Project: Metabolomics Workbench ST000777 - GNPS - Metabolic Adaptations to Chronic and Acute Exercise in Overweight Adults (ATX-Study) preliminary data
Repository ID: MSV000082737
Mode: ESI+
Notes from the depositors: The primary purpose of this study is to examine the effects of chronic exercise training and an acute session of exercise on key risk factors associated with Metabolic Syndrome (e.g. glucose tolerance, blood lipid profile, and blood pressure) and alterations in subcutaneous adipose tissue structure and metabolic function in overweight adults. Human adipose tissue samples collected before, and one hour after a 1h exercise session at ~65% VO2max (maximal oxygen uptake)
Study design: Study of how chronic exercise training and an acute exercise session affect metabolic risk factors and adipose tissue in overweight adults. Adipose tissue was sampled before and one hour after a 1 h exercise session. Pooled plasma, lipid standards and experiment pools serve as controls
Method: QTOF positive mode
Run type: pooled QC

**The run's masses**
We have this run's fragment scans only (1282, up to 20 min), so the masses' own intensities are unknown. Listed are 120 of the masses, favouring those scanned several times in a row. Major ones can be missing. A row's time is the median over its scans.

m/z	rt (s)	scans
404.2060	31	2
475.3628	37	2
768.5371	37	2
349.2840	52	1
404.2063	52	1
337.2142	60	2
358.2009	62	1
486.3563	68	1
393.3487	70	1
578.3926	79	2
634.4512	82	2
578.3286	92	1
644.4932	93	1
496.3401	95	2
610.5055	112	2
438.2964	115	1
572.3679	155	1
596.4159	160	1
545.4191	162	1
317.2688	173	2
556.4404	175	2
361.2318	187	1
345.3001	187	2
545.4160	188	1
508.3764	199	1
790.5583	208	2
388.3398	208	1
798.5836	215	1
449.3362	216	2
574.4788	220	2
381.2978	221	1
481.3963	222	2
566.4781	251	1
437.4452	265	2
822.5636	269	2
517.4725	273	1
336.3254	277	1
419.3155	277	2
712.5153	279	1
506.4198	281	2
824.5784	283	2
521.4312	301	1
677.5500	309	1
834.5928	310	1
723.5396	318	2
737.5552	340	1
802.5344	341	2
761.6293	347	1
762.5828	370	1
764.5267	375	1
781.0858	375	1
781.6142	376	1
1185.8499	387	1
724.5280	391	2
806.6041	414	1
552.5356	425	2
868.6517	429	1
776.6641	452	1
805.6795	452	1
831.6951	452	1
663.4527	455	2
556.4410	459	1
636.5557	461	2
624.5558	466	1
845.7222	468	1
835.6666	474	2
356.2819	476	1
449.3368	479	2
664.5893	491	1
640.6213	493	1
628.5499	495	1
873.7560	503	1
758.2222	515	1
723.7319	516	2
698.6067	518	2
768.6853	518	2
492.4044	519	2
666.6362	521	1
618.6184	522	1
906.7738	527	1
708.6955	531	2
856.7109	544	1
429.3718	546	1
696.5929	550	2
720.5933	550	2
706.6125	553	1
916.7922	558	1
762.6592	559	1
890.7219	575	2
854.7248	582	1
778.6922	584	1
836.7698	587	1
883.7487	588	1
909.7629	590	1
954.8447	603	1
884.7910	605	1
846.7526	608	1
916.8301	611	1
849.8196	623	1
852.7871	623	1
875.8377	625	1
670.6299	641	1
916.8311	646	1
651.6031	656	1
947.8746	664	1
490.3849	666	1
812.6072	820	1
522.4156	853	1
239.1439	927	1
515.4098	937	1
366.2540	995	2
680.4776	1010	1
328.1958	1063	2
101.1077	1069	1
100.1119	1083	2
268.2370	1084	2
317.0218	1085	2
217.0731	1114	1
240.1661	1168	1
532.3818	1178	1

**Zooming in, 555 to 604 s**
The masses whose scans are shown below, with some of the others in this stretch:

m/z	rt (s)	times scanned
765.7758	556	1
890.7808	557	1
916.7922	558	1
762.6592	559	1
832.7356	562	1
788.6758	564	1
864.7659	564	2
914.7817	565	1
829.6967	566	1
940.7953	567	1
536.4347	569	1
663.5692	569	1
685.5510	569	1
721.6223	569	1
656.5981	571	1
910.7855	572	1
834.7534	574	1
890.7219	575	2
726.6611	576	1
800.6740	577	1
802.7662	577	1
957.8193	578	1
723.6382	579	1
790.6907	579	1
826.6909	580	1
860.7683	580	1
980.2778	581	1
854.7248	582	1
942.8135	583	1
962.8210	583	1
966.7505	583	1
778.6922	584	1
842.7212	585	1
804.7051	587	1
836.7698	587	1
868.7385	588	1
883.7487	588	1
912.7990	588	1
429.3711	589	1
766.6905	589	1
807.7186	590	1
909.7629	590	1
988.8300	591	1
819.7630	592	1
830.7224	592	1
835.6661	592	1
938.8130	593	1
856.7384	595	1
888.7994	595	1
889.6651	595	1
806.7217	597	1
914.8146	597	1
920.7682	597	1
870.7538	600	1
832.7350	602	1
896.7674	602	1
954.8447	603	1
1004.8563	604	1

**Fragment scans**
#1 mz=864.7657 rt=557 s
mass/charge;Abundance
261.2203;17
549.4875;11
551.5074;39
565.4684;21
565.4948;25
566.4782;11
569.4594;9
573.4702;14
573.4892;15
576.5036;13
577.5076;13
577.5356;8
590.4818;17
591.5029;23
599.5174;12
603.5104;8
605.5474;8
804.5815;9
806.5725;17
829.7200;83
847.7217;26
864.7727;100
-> Best ion formula, uncertain: C53H102NO7+. This scan alone may not settle the call.

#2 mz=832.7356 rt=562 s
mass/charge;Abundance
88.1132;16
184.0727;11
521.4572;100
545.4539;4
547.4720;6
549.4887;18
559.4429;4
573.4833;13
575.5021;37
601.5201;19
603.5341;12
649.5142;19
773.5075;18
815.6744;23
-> Best ion formula, uncertain: C52H98NO6+. This scan alone may not settle the call.
Assigned peaks: 521.4572 C33H61O4+ | 547.4720 C35H63O4+ | 549.4887 C35H65O4+ | 601.5201 C39H69O4+ | 603.5341 C39H71O4+

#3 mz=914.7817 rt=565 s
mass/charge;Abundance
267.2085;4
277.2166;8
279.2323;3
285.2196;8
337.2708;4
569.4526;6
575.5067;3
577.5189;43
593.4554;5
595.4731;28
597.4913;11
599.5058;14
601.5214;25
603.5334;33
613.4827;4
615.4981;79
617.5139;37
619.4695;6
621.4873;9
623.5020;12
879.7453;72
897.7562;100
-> Best ion formula, uncertain: C57H104NO7+.
Assigned peaks: 277.2166 C18H29O2+ | 577.5189 C37H69O4+ | 597.4913 C39H65O4+ | 599.5058 C39H67O4+ | 601.5214 C39H69O4+ | 613.4827 C39H65O5+ | 615.4981 C39H67O5+ | 617.5139 C39H69O5+ | 879.7453 C57H99O6+ (H2O + NH3 lost) | 897.7562 C57H101O7+ (NH3 lost)

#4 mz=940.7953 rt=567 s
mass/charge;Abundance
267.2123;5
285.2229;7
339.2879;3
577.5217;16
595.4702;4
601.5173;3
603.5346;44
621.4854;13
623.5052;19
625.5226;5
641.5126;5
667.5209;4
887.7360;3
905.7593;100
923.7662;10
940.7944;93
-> Best ion formula, uncertain: C59H106NO7+.
Assigned peaks: 267.2123 C20H27+ | 285.2229 C20H29O+ | 577.5217 C37H69O4+ | 603.5346 C39H71O4+ | 623.5052 C41H67O4+ | 625.5226 C41H69O4+ | 905.7593 C59H101O6+ (H2O + NH3 lost) | 940.7944 C59H106NO7+ precursor

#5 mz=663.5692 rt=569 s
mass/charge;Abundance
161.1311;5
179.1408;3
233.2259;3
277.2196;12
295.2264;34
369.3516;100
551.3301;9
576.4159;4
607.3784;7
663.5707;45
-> Ion C45H75O3+, likely [M+H]+ of C45H74O3; structure open. Likely class: Steroids and steroid derivatives. This scan alone may not settle the call.
Assigned peaks: 369.3516 C27H45+ | 663.5707 C45H75O3+ precursor

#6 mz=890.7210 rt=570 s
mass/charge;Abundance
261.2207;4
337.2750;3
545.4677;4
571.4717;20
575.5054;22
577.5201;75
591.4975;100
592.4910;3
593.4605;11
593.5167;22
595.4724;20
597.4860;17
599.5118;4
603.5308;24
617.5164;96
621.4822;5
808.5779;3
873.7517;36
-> The ion is C57H96NO6+. Likely class: Glycerolipids.
Assigned peaks: 571.4717 C37H63O4+ | 575.5054 C37H67O4+ | 577.5201 C37H69O4+ | 593.4605 C39H61O4+ | 593.5167 C37H69O5+ | 595.4724 C39H63O4+ | 617.5164 C39H69O5+

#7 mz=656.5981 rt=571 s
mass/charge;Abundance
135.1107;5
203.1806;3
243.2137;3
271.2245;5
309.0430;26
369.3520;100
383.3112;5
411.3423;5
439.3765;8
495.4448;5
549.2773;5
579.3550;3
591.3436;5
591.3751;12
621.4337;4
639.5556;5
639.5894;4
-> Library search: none. Candidate ion formulas, none certain: C43H78NO3+ 0.45.

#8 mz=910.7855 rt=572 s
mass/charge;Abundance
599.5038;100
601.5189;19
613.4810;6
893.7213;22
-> Ion C58H104NO6+, likely [M+NH4]+ of C58H100O6; structure open. Likely class: Glycerolipids.
Assigned peaks: 599.5038 C39H67O4+ | 601.5189 C39H69O4+

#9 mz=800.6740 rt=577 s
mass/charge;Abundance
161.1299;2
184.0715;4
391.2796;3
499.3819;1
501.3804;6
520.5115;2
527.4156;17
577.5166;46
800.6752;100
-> Best ion formula, uncertain: C50H90NO6+. This scan alone may not settle the call.

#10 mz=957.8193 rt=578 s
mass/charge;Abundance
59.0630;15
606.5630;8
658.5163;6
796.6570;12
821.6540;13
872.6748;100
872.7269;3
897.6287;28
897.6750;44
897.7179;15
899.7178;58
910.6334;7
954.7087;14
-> Best ion formula, uncertain: C59H109N2O7+. Another ion of the same compound would help confirm this.

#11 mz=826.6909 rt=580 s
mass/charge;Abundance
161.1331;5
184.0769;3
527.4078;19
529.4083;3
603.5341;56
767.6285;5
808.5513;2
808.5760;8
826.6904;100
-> Best ion formula, uncertain: C52H92NO6+.
Assigned peaks: 161.1331 C12H17+ | 184.0769 C12H10NO+ | 603.5341 C39H71O4+ | 826.6904 C52H92NO6+ precursor

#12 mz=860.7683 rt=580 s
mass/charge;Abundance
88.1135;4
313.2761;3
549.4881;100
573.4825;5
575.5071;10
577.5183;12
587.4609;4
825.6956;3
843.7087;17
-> Best ion formula, uncertain: C54H102NO6+.
Assigned peaks: 549.4881 C35H65O4+ | 575.5071 C37H67O4+

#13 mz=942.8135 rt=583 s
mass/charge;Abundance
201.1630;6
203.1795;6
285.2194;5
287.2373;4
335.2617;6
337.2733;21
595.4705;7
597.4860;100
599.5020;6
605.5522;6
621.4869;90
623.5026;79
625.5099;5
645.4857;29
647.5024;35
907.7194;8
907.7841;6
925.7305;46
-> Best ion formula, uncertain: C57H109NNaO7+. Another ion of the same compound would help confirm this.

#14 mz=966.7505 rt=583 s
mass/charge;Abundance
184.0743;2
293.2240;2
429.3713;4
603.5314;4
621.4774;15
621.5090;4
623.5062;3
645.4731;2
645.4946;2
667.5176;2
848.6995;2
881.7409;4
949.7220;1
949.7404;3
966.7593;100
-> The ion is C63H100NO6+. Likely class: Glycerolipids. This scan alone may not settle the call.
Assigned peaks: 621.4774 C40H63NO4+• | 623.5062 C41H67O4+ | 645.4946 C46H63NO+• | 667.5176 C42H69NO5+• | 848.6995 C58H90NO3+ | 881.7409 C60H97O4+ (C3H3NO2 lost) | 966.7593 C63H100NO6+ precursor

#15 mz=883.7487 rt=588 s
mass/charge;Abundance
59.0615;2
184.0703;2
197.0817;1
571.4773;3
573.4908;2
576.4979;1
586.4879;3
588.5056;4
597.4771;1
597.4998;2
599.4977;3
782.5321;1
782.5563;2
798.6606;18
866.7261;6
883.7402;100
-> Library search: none. Formula: undetermined. Losses from the precursor: NH3 to 866.7261. By mass alone: 59.0615 C2H7N2+.

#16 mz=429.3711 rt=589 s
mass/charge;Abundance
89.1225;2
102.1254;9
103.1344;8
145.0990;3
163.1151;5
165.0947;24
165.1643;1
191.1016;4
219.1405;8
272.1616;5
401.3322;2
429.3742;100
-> Best ion formula, uncertain: C29H49O2+. This scan alone may not settle the call.

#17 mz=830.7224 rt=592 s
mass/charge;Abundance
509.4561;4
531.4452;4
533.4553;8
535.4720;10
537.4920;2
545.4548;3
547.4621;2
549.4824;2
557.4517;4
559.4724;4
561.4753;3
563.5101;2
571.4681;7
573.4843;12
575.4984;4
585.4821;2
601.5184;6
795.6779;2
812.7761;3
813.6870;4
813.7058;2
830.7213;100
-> Level 4: C52H96NO6+.
Assigned peaks: 509.4561 C32H61O4+ | 531.4452 C34H59O4+ | 535.4720 C34H63O4+ | 537.4920 C34H65O4+ | 547.4621 C34H61NO4+• | 559.4724 C36H63O4+ | 561.4753 C35H63NO4+• | 601.5184 C39H69O4+ | 830.7213 C52H96NO6+ precursor

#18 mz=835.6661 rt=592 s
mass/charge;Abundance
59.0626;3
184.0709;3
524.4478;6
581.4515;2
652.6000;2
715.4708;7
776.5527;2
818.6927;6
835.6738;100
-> Best ion formula, uncertain: C49H92N2O6P+.

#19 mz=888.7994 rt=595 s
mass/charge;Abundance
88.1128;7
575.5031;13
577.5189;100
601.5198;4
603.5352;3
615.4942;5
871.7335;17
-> Ion C56H106NO6+, likely [M+NH4]+ of C56H102O6; structure open.
Assigned peaks: 575.5031 C37H67O4+ | 577.5189 C37H69O4+

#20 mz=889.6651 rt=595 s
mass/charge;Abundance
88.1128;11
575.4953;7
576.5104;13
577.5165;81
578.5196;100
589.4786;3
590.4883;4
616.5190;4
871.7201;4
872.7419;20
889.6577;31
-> Best ion formula, uncertain: C55H94KO6+.
Assigned peaks: 575.4953 C39H68K+ | 577.5165 C39H70K+ | 578.5196 C39H71K+•

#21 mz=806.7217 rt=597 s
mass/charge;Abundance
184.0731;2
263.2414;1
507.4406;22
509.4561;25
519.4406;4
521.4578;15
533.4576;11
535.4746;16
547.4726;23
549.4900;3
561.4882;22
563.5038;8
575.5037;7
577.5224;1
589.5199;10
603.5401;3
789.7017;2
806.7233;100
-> triacylglycerol; TG 47:2; C50H92O6; [M+NH4]+. Sum composition; the individual chains are not resolved.
Assigned peaks: 507.4406 C32H59O4+ | 509.4561 C32H61O4+ | 519.4406 C33H59O4+ | 521.4578 C33H61O4+ | 533.4576 C34H61O4+ | 535.4746 C34H63O4+ | 547.4726 C35H63O4+ | 549.4900 C35H65O4+ | 561.4882 C36H65O4+ | 563.5038 C36H67O4+ | 575.5037 C37H67O4+ | 589.5199 C38H69O4+ | 603.5401 C39H71O4+ | 789.7017 C50H93O6+ (NH3 lost) | 806.7233 C50H96NO6+ precursor

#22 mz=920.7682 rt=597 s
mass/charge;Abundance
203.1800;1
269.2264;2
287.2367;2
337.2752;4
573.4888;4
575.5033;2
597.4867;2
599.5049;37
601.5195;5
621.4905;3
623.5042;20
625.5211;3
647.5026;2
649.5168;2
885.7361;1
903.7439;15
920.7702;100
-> [M+NH4]+ of TG 56:8, C59H98O6 (rule-based lipid annotation). Only the total of carbons and double bonds is known.
Assigned peaks: 269.2264 C20H29+ | 287.2367 C20H31O+ | 337.2752 C21H37O3+ | 573.4888 C37H65O4+ | 575.5033 C37H67O4+ | 599.5049 C39H67O4+ | 601.5195 C39H69O4+ | 621.4905 C41H65O4+ | 623.5042 C41H67O4+ | 625.5211 C41H69O4+ | 903.7439 C59H99O6+ (NH3 lost) | 920.7702 C59H102NO6+ precursor

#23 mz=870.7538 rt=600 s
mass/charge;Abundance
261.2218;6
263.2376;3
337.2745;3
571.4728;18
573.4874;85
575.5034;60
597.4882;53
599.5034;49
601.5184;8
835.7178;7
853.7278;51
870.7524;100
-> triacylglycerol; TG 52:5; C55H96O6; [M+NH4]+. Only the total of carbons and double bonds is known.
Assigned peaks: 261.2218 C18H29O+ | 571.4728 C37H63O4+ | 573.4874 C37H65O4+ | 575.5034 C37H67O4+ | 597.4882 C39H65O4+ | 599.5034 C39H67O4+ | 601.5184 C39H69O4+ | 835.7178 C55H95O5+ (H2O + NH3 lost) | 853.7278 C55H97O6+ (NH3 lost) | 870.7524 C55H100NO6+ precursor

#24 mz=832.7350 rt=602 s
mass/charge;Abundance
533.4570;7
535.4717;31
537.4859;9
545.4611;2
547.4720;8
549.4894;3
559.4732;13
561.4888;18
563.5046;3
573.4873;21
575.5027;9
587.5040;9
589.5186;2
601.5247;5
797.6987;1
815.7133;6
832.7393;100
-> [M+NH4]+ of TG 49:3, C52H94O6 (rule-based lipid annotation).
Assigned peaks: 533.4570 C34H61O4+ | 535.4717 C34H63O4+ | 545.4611 C35H61O4+ | 547.4720 C35H63O4+ | 549.4894 C35H65O4+ | 559.4732 C36H63O4+ | 561.4888 C36H65O4+ | 563.5046 C36H67O4+ | 573.4873 C37H65O4+ | 587.5040 C38H67O4+ | 589.5186 C38H69O4+ | 601.5247 C39H69O4+ | 815.7133 C52H95O6+ (NH3 lost) | 832.7393 C52H98NO6+ precursor

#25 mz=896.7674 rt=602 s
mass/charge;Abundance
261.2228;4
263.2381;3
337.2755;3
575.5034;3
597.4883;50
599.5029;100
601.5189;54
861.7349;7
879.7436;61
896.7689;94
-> Lipid: TG 54:6 (C57H98O6, [M+NH4]+). Sum composition; the individual chains are not resolved.
Assigned peaks: 261.2228 C18H29O+ | 597.4883 C39H65O4+ | 599.5029 C39H67O4+ | 601.5189 C39H69O4+ | 861.7349 C57H97O5+ (H2O + NH3 lost) | 879.7436 C57H99O6+ (NH3 lost) | 896.7689 C57H102NO6+ precursor

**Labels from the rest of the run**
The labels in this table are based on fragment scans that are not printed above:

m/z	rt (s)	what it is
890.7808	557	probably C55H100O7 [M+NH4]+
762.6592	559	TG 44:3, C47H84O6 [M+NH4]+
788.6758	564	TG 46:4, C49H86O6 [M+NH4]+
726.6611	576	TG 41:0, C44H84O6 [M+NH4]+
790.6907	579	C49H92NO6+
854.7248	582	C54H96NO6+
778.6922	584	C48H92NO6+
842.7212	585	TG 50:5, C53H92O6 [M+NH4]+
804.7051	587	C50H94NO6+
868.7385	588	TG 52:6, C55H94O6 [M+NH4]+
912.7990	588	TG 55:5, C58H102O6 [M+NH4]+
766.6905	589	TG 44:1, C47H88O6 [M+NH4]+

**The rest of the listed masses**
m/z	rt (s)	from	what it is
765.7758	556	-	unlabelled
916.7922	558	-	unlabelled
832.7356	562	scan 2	tentatively C52H98NO6+
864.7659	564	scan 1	tentatively C53H102NO7+
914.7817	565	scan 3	tentatively C57H104NO7+
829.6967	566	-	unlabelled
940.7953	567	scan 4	tentatively C59H106NO7+
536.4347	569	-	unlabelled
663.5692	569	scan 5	probably C45H74O3 [M+H]+
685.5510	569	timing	probably [M+Na]+ of the molecule that gives 663.5692 (C45H74O3)
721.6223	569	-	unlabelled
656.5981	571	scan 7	unlabelled
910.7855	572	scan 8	probably C58H100O6 [M+NH4]+
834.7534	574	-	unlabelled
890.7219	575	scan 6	C57H96NO6+
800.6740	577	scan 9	tentatively C50H90NO6+
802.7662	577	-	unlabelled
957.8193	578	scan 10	tentatively C59H109N2O7+
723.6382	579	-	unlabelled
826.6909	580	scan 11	tentatively C52H92NO6+
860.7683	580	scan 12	tentatively C54H102NO6+
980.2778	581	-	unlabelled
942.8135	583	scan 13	tentatively C57H109NNaO7+
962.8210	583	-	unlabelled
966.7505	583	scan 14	probably C63H100NO6+
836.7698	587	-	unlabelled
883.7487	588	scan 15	unlabelled
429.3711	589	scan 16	tentatively C29H49O2+
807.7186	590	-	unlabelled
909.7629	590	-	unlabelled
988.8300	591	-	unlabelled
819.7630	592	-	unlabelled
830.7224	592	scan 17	C52H96NO6+
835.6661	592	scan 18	tentatively C49H92N2O6P+
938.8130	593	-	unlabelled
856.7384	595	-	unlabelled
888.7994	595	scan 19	probably C56H102O6 [M+NH4]+
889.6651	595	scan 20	tentatively C55H94KO6+
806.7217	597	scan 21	TG 47:2, C50H92O6 [M+NH4]+
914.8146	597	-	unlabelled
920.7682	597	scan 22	TG 56:8, C59H98O6 [M+NH4]+
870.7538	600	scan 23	TG 52:5, C55H96O6 [M+NH4]+
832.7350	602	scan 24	TG 49:3, C52H94O6 [M+NH4]+
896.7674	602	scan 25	TG 54:6, C57H98O6 [M+NH4]+
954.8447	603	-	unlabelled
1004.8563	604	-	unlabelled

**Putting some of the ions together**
- At 569 s, 2 masses probably come from one molecule, C45H74O3: 663.5692 [M+H]+ and 685.5510 [M+Na]+.